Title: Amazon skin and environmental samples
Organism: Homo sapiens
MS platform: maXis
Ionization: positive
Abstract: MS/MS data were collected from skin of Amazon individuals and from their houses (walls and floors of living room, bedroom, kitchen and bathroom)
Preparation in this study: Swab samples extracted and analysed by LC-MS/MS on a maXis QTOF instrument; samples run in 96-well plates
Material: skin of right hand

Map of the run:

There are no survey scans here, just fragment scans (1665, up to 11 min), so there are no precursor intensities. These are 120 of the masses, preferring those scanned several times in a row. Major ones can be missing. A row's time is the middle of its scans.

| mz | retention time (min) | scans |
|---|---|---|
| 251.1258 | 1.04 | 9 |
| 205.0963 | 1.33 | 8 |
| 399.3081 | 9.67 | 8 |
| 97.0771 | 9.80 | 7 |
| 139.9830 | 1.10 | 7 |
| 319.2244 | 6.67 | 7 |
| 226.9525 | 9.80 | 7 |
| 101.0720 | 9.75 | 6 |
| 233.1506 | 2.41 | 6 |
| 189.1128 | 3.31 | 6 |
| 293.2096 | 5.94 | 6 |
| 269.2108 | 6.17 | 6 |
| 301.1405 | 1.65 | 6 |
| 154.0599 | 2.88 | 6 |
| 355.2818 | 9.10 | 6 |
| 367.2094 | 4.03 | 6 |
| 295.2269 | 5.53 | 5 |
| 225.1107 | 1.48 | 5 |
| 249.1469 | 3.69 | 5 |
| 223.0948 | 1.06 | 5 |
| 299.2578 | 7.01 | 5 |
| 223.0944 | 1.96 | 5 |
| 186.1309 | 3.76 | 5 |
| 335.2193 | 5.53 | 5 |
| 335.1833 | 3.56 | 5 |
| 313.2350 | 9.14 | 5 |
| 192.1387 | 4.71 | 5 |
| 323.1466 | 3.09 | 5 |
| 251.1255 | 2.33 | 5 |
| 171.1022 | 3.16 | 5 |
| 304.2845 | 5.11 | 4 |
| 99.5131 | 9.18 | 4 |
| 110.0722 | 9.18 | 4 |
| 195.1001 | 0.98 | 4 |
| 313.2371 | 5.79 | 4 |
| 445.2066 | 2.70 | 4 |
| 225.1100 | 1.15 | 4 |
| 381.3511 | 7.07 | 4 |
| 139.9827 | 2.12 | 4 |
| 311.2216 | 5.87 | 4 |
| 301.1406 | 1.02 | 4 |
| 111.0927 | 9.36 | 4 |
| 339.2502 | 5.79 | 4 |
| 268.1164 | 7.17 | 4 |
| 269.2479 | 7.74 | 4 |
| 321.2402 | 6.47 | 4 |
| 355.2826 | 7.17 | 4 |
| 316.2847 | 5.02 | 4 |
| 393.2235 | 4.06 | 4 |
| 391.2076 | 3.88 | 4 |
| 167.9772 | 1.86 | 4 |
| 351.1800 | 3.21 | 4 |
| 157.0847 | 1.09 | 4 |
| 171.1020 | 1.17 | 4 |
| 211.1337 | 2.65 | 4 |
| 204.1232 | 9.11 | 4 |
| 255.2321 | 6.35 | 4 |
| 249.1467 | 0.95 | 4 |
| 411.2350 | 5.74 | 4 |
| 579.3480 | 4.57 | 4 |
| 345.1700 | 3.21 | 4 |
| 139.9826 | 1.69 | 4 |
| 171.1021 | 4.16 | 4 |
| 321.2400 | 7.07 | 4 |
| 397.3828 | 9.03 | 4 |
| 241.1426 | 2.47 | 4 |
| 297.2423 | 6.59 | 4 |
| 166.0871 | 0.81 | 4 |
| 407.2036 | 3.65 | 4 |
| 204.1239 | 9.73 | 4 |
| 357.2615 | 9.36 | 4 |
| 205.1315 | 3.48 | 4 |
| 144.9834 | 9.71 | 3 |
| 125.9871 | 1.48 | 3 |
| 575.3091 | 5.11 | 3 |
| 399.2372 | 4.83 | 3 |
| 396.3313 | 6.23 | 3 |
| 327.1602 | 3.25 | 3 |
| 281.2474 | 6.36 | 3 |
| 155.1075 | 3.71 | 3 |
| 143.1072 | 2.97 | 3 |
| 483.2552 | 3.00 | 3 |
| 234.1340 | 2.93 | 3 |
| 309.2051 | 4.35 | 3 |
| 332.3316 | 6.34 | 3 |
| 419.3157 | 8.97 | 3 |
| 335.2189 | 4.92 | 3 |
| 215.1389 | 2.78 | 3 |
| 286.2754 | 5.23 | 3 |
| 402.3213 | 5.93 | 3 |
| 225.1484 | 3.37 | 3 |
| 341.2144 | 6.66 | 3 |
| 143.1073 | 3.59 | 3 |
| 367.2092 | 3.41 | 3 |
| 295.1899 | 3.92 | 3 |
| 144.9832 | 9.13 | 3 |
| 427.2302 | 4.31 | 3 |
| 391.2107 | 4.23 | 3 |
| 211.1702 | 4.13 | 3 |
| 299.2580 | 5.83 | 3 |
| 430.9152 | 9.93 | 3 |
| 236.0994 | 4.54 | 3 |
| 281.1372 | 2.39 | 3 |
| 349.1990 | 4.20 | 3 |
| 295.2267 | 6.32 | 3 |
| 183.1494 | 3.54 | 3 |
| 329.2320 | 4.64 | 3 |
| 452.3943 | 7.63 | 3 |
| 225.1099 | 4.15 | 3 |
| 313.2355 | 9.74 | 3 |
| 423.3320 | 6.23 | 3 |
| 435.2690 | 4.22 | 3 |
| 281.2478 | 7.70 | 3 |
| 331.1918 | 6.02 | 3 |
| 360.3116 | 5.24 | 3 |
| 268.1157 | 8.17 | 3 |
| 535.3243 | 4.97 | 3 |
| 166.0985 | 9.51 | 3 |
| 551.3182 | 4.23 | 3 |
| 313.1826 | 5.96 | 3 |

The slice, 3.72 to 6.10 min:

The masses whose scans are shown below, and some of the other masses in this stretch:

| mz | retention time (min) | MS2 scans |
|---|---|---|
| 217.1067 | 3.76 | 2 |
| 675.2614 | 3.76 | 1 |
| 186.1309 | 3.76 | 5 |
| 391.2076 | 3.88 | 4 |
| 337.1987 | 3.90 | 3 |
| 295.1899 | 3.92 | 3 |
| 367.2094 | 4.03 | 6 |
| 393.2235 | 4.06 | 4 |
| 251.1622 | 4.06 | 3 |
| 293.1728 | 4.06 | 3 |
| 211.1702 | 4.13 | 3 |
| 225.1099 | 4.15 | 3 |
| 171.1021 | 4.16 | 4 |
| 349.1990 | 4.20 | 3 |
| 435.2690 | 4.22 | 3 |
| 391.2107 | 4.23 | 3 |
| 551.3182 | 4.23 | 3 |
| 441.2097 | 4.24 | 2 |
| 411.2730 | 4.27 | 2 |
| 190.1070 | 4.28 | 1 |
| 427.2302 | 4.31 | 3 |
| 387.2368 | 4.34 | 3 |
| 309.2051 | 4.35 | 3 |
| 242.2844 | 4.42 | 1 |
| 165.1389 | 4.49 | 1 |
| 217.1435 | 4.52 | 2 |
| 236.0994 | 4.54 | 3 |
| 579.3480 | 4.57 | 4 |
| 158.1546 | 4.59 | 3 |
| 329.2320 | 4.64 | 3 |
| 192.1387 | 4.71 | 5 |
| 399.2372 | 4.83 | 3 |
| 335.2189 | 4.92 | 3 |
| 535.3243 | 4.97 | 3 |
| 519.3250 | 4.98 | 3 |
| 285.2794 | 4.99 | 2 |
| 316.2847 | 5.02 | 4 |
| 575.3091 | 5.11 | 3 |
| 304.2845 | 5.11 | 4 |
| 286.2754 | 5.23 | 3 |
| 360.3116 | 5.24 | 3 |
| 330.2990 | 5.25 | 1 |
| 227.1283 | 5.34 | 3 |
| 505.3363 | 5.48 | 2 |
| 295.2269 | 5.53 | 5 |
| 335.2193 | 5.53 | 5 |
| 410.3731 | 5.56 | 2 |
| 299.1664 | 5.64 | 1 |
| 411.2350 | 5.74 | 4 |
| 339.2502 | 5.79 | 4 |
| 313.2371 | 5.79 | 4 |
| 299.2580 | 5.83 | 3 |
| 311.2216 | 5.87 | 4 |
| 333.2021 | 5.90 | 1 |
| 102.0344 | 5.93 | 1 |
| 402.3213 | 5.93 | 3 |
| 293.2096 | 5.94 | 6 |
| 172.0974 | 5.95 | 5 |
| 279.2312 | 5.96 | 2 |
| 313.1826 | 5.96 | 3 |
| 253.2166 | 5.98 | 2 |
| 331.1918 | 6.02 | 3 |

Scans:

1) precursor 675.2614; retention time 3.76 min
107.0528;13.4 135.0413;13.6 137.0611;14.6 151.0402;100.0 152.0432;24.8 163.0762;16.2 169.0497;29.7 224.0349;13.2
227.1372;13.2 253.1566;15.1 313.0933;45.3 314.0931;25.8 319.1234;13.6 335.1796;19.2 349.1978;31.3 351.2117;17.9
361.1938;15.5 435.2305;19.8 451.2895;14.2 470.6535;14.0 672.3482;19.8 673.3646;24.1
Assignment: The ion is C34H43O14+. A better scan would help confirm this.

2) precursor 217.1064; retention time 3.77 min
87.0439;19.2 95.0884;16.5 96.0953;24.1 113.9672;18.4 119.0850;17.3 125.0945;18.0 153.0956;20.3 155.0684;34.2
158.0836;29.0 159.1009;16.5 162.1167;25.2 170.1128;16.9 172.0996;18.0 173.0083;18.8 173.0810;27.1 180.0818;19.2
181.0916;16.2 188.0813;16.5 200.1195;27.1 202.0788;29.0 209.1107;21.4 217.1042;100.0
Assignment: Low-mass fragments fit 87.0439 C4H7O2+. Formula: undetermined. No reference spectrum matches.

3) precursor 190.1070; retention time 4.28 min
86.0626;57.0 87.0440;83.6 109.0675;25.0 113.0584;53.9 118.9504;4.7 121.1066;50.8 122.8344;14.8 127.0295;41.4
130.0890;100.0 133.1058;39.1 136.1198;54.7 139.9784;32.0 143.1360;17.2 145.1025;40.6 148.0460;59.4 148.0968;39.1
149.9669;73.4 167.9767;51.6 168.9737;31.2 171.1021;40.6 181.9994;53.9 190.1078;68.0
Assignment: Best ion formula, uncertain: C8H16NO4+. This spectrum alone may not be enough to confirm it. Some main peaks are unassigned, so the spectrum may be mixed.

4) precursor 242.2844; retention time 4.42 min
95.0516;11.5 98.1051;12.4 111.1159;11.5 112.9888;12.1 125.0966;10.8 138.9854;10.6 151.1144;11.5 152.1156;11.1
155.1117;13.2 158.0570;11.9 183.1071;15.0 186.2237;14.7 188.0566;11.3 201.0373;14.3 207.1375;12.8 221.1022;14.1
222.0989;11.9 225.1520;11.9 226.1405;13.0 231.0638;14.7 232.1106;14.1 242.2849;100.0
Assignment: Best ion formula, uncertain: C16H36N+. Some main peaks are unassigned, so the spectrum may be mixed.

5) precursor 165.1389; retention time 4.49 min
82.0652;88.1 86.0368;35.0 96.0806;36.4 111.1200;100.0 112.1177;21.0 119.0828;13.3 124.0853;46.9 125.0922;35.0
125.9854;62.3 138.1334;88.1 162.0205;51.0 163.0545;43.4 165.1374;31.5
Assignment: Best ion formula, uncertain: C10H17N2+. A better scan would help confirm this. Some main peaks are unassigned, so the spectrum may be mixed.

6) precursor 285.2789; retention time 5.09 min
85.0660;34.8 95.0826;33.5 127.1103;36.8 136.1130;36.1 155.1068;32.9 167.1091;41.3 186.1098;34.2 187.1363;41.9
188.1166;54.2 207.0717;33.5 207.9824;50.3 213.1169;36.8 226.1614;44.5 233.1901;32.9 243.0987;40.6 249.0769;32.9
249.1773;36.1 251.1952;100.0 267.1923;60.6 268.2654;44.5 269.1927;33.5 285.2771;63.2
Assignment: Best ion formula, uncertain: C18H37O2+. Some main peaks are unassigned, so the spectrum may be mixed.

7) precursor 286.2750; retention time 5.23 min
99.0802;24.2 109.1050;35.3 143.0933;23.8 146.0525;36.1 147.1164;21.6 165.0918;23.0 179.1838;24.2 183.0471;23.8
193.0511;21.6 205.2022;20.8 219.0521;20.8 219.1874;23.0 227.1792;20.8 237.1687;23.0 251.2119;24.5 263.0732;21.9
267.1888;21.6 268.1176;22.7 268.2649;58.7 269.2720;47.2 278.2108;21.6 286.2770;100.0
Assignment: Mass differences fit H2O to 268.2649. Formula: undetermined. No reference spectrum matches.

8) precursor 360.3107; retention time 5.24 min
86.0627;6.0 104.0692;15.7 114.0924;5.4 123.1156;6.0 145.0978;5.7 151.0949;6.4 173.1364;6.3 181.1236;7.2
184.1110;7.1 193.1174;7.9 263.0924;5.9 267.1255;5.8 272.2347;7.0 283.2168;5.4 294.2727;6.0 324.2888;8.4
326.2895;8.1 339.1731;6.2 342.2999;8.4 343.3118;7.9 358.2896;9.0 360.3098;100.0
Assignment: Best ion formula, uncertain: C20H42NO4+. A better scan would help confirm this.

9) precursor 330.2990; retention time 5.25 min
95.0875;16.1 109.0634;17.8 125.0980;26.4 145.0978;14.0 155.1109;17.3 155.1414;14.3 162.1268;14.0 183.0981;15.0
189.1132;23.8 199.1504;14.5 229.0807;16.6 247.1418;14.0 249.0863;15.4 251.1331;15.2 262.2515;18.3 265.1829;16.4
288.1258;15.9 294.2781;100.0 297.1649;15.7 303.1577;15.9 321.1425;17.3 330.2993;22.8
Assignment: Best ion formula, uncertain: C19H40NO3+. A better scan would help confirm this. Some main peaks are unassigned, so the spectrum may be mixed.

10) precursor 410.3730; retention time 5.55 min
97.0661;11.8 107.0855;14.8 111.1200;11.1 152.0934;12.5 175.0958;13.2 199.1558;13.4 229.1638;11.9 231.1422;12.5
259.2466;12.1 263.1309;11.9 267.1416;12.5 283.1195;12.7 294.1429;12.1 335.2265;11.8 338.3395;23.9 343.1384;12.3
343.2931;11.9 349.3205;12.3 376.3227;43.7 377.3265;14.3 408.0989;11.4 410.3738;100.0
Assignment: Low-mass fragments fit 107.0855 C8H11+. Formula: undetermined. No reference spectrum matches.

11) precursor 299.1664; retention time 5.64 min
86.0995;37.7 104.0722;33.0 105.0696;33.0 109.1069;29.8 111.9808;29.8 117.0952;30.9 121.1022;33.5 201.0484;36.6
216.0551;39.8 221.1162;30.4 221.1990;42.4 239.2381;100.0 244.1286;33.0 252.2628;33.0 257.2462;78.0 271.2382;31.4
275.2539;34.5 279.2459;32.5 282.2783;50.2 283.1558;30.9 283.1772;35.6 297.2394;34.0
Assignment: Low-mass fragments fit 121.1022 C9H13+, 105.0696 C8H9+. Formula: undetermined. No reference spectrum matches.

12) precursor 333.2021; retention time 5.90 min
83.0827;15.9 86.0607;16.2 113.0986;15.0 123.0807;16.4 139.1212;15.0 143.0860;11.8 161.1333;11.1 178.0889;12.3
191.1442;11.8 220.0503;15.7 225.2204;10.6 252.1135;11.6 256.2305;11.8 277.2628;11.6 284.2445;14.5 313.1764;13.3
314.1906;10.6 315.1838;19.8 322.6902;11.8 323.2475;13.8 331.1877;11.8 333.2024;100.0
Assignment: Best ion formula, uncertain: C18H30NaO4+. Another ion of the same compound would help confirm this.

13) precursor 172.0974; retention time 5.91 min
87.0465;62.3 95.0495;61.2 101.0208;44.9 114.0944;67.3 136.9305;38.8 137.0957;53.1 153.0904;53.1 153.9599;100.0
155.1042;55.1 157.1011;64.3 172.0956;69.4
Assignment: Best ion formula, uncertain: C8H14NO3+. A better scan would help confirm this. Some main peaks are unassigned, so the spectrum may be mixed.

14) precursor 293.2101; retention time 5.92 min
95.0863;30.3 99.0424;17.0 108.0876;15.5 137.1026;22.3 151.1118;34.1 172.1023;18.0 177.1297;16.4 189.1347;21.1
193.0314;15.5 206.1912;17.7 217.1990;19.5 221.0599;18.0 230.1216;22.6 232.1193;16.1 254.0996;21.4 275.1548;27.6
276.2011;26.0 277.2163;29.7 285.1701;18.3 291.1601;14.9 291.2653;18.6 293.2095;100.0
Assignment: The ion is C18H29O3+. A better scan would help confirm this. Some main peaks are unassigned, so the spectrum may be mixed.

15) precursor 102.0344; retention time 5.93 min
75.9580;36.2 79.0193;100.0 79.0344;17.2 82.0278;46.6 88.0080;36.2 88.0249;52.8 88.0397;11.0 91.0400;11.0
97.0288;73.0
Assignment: Mass differences fit HF to 82.0278. Formula: undetermined. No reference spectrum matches.

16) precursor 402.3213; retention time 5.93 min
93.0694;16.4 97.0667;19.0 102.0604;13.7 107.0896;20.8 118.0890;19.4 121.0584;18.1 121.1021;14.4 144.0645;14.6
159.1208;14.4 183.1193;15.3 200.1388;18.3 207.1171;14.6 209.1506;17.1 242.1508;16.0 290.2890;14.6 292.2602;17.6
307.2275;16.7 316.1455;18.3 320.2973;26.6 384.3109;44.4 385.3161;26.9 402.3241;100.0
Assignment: Best ion formula, uncertain: C22H44NO5+.

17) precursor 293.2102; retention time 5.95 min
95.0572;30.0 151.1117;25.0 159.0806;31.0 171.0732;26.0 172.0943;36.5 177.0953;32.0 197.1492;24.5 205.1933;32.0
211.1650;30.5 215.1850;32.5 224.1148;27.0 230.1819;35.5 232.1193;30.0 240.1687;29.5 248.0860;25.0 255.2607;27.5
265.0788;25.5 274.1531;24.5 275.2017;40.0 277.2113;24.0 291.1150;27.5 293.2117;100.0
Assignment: The ion is C18H29O3+. A better scan would help confirm this. Some main peaks are unassigned, so the spectrum may be mixed.

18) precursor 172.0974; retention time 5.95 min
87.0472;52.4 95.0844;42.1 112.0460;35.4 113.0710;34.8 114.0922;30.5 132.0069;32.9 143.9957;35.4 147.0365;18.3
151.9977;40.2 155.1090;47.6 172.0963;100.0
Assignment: Best ion formula, uncertain: C8H14NO3+. A better scan would help confirm this.

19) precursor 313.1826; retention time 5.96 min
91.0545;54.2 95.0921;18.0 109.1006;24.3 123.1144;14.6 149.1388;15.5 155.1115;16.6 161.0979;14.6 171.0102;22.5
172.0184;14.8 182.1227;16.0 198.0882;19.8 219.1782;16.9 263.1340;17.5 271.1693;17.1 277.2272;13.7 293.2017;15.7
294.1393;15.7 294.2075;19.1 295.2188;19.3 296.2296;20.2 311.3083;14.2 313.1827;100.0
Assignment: Low-mass fragments fit 149.1388 C5H17N4O+, 109.1006 C8H13+, 91.0545 C7H7+. Formula: undetermined. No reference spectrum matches.

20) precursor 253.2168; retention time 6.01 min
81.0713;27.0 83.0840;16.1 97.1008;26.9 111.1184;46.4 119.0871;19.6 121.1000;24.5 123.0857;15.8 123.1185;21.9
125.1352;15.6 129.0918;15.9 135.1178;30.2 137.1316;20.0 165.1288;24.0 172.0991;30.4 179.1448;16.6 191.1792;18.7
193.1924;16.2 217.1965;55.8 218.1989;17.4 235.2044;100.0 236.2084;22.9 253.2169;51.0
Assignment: The ion is C16H29O2+. A better scan would help confirm this.

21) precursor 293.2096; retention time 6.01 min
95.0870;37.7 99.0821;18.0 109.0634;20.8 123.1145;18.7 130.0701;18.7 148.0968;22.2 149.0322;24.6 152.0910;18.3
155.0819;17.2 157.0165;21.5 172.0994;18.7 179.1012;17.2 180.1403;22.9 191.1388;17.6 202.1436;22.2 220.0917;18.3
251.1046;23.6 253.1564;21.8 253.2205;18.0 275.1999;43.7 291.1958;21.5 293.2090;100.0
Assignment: Best ion formula, uncertain: C18H29O3+. A better scan would help confirm this. Some main peaks are unassigned, so the spectrum may be mixed.

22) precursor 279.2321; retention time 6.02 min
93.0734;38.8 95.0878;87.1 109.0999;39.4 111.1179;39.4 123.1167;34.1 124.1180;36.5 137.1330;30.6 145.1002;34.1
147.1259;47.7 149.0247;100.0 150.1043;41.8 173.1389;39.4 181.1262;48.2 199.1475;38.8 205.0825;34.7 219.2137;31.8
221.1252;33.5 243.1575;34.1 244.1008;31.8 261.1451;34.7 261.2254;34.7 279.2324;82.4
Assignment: Best ion formula, uncertain: C18H31O2+. Some main peaks are unassigned, so the spectrum may be mixed.

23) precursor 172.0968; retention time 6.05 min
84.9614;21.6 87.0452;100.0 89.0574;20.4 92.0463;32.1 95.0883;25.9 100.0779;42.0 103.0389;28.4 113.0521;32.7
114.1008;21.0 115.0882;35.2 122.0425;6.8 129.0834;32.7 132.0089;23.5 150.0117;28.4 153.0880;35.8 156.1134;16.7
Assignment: Best ion formula, uncertain: C8H14NO3+. Some main peaks are unassigned, so the spectrum may be mixed.

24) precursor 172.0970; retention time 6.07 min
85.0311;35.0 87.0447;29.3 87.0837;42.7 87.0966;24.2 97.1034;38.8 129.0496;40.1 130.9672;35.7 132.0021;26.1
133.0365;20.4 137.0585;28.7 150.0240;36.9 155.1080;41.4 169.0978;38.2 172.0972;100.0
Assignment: Best ion formula, uncertain: C8H14NO3+. Some main peaks are unassigned, so the spectrum may be mixed.

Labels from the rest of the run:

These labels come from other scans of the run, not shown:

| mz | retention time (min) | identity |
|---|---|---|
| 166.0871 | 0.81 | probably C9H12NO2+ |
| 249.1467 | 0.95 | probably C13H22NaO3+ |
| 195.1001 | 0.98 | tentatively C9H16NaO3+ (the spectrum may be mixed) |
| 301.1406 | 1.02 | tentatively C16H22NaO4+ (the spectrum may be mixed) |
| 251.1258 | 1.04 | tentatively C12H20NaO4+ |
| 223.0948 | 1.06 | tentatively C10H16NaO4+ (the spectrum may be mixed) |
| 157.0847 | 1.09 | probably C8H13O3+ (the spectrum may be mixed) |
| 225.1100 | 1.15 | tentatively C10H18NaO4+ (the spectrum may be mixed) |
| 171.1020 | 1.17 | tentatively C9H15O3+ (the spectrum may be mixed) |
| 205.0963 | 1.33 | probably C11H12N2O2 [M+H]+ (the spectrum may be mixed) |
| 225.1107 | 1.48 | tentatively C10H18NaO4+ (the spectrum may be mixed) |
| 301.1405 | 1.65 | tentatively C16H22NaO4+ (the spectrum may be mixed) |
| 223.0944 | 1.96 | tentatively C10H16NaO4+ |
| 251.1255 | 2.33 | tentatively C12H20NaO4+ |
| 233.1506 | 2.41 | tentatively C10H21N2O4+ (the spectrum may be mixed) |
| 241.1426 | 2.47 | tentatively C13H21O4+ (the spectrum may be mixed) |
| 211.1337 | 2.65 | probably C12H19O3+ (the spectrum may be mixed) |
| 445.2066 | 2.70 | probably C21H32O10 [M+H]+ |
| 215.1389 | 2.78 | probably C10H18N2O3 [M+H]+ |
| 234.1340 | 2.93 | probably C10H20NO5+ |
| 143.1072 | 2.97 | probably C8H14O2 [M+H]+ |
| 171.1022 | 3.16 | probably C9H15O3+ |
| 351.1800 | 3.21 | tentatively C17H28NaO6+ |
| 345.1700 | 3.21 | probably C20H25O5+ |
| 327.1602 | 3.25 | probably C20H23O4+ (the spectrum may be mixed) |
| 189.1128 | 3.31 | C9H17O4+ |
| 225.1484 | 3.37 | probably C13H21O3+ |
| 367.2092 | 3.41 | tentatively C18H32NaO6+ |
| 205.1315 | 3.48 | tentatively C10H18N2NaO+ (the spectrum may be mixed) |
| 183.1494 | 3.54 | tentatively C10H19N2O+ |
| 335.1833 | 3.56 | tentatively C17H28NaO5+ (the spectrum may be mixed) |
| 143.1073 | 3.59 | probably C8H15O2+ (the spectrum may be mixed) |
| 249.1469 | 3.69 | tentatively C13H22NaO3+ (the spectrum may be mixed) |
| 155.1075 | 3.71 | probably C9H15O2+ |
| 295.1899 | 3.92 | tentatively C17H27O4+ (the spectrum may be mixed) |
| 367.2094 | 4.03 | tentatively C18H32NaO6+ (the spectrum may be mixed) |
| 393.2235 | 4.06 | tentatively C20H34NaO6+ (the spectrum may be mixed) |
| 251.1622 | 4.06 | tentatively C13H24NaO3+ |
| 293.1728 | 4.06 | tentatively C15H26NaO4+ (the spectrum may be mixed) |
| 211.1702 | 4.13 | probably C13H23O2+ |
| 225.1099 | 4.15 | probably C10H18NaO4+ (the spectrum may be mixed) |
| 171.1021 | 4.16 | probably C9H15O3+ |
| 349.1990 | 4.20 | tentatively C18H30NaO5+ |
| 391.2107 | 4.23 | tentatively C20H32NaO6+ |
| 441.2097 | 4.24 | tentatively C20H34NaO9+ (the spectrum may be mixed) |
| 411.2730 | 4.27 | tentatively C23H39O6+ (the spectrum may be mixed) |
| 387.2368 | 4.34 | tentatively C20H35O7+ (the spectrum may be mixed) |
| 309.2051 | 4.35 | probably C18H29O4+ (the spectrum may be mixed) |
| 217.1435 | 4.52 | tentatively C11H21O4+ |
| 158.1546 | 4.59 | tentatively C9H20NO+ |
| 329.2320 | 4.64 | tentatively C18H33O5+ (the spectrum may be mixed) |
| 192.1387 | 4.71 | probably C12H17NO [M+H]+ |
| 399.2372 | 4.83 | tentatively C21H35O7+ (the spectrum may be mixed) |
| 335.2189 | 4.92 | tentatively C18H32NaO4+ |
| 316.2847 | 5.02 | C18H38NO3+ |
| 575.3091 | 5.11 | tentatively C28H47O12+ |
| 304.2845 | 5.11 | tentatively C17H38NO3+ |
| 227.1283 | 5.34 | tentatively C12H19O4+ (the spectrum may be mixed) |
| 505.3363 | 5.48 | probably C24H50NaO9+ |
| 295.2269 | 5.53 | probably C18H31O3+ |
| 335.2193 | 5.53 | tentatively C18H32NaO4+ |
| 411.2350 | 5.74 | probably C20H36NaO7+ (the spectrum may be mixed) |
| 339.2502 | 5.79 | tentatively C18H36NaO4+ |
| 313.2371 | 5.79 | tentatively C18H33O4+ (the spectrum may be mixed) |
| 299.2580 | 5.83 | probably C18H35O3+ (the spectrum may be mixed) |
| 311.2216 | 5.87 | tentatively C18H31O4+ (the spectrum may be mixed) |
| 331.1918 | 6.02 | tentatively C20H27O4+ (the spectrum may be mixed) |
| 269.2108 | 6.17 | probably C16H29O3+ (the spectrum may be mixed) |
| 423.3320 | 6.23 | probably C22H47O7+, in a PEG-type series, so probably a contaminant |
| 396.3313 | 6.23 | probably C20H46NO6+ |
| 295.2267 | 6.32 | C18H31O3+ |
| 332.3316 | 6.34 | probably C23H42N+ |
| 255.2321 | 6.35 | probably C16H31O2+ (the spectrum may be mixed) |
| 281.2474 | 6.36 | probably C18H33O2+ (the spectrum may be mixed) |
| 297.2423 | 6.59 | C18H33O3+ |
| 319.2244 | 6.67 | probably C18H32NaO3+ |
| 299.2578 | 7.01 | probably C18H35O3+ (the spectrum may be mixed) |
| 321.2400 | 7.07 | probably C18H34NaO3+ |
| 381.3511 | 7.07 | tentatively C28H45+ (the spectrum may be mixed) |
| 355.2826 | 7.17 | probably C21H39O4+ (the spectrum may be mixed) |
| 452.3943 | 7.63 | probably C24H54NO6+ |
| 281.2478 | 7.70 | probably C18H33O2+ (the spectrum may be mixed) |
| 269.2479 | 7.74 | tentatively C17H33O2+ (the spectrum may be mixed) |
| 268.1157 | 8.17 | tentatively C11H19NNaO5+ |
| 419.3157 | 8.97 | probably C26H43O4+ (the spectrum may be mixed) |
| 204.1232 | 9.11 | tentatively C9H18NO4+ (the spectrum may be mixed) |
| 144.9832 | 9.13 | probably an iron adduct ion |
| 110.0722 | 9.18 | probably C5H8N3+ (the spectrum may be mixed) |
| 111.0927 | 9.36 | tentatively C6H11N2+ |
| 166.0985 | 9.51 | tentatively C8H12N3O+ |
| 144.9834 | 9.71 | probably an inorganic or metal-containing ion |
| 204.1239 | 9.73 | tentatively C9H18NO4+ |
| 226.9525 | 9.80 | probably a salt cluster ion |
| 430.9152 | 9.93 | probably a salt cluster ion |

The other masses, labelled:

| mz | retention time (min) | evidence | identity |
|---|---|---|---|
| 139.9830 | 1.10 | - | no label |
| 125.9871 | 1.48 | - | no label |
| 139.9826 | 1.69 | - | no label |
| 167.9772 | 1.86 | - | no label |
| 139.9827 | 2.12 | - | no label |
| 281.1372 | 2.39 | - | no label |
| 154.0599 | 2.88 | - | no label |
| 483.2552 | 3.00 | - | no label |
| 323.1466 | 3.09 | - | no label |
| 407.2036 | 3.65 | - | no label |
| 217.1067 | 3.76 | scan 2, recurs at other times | no label (perhaps background, or a peak's tail) |
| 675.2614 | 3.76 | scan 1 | probably C34H43O14+ |
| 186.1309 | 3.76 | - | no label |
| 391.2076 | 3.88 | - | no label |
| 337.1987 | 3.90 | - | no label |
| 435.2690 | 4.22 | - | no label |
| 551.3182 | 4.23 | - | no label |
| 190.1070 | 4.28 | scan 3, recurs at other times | tentatively C8H16NO4+ (the spectrum may be mixed) (perhaps background, or a peak's tail) |
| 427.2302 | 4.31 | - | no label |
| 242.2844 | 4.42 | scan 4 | tentatively C16H36N+ (the spectrum may be mixed) |
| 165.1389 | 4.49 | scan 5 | tentatively C10H17N2+ (the spectrum may be mixed) |
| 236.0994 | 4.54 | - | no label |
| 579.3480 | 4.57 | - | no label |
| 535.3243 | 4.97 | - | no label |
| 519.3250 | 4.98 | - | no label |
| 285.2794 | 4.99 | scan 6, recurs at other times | tentatively C18H37O2+ (the spectrum may be mixed) (perhaps background, or a peak's tail) |
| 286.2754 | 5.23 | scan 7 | no label |
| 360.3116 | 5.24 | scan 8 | tentatively C20H42NO4+ |
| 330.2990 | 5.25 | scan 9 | tentatively C19H40NO3+ (the spectrum may be mixed) |
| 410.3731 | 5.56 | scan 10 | no label |
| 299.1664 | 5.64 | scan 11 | no label |
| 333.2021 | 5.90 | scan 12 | tentatively C18H30NaO4+ |
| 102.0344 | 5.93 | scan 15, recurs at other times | no label (perhaps background, or a peak's tail) |
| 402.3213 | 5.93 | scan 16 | tentatively C22H44NO5+ |
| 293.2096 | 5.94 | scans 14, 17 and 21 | probably C18H29O3+ (the spectrum may be mixed) |
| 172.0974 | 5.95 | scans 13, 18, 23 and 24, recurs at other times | tentatively C8H14NO3+ (the spectrum may be mixed) (perhaps background, or a peak's tail) |
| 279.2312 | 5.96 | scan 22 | tentatively C18H31O2+ (the spectrum may be mixed) |
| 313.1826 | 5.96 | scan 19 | no label |
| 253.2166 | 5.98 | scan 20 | probably C16H29O2+ |
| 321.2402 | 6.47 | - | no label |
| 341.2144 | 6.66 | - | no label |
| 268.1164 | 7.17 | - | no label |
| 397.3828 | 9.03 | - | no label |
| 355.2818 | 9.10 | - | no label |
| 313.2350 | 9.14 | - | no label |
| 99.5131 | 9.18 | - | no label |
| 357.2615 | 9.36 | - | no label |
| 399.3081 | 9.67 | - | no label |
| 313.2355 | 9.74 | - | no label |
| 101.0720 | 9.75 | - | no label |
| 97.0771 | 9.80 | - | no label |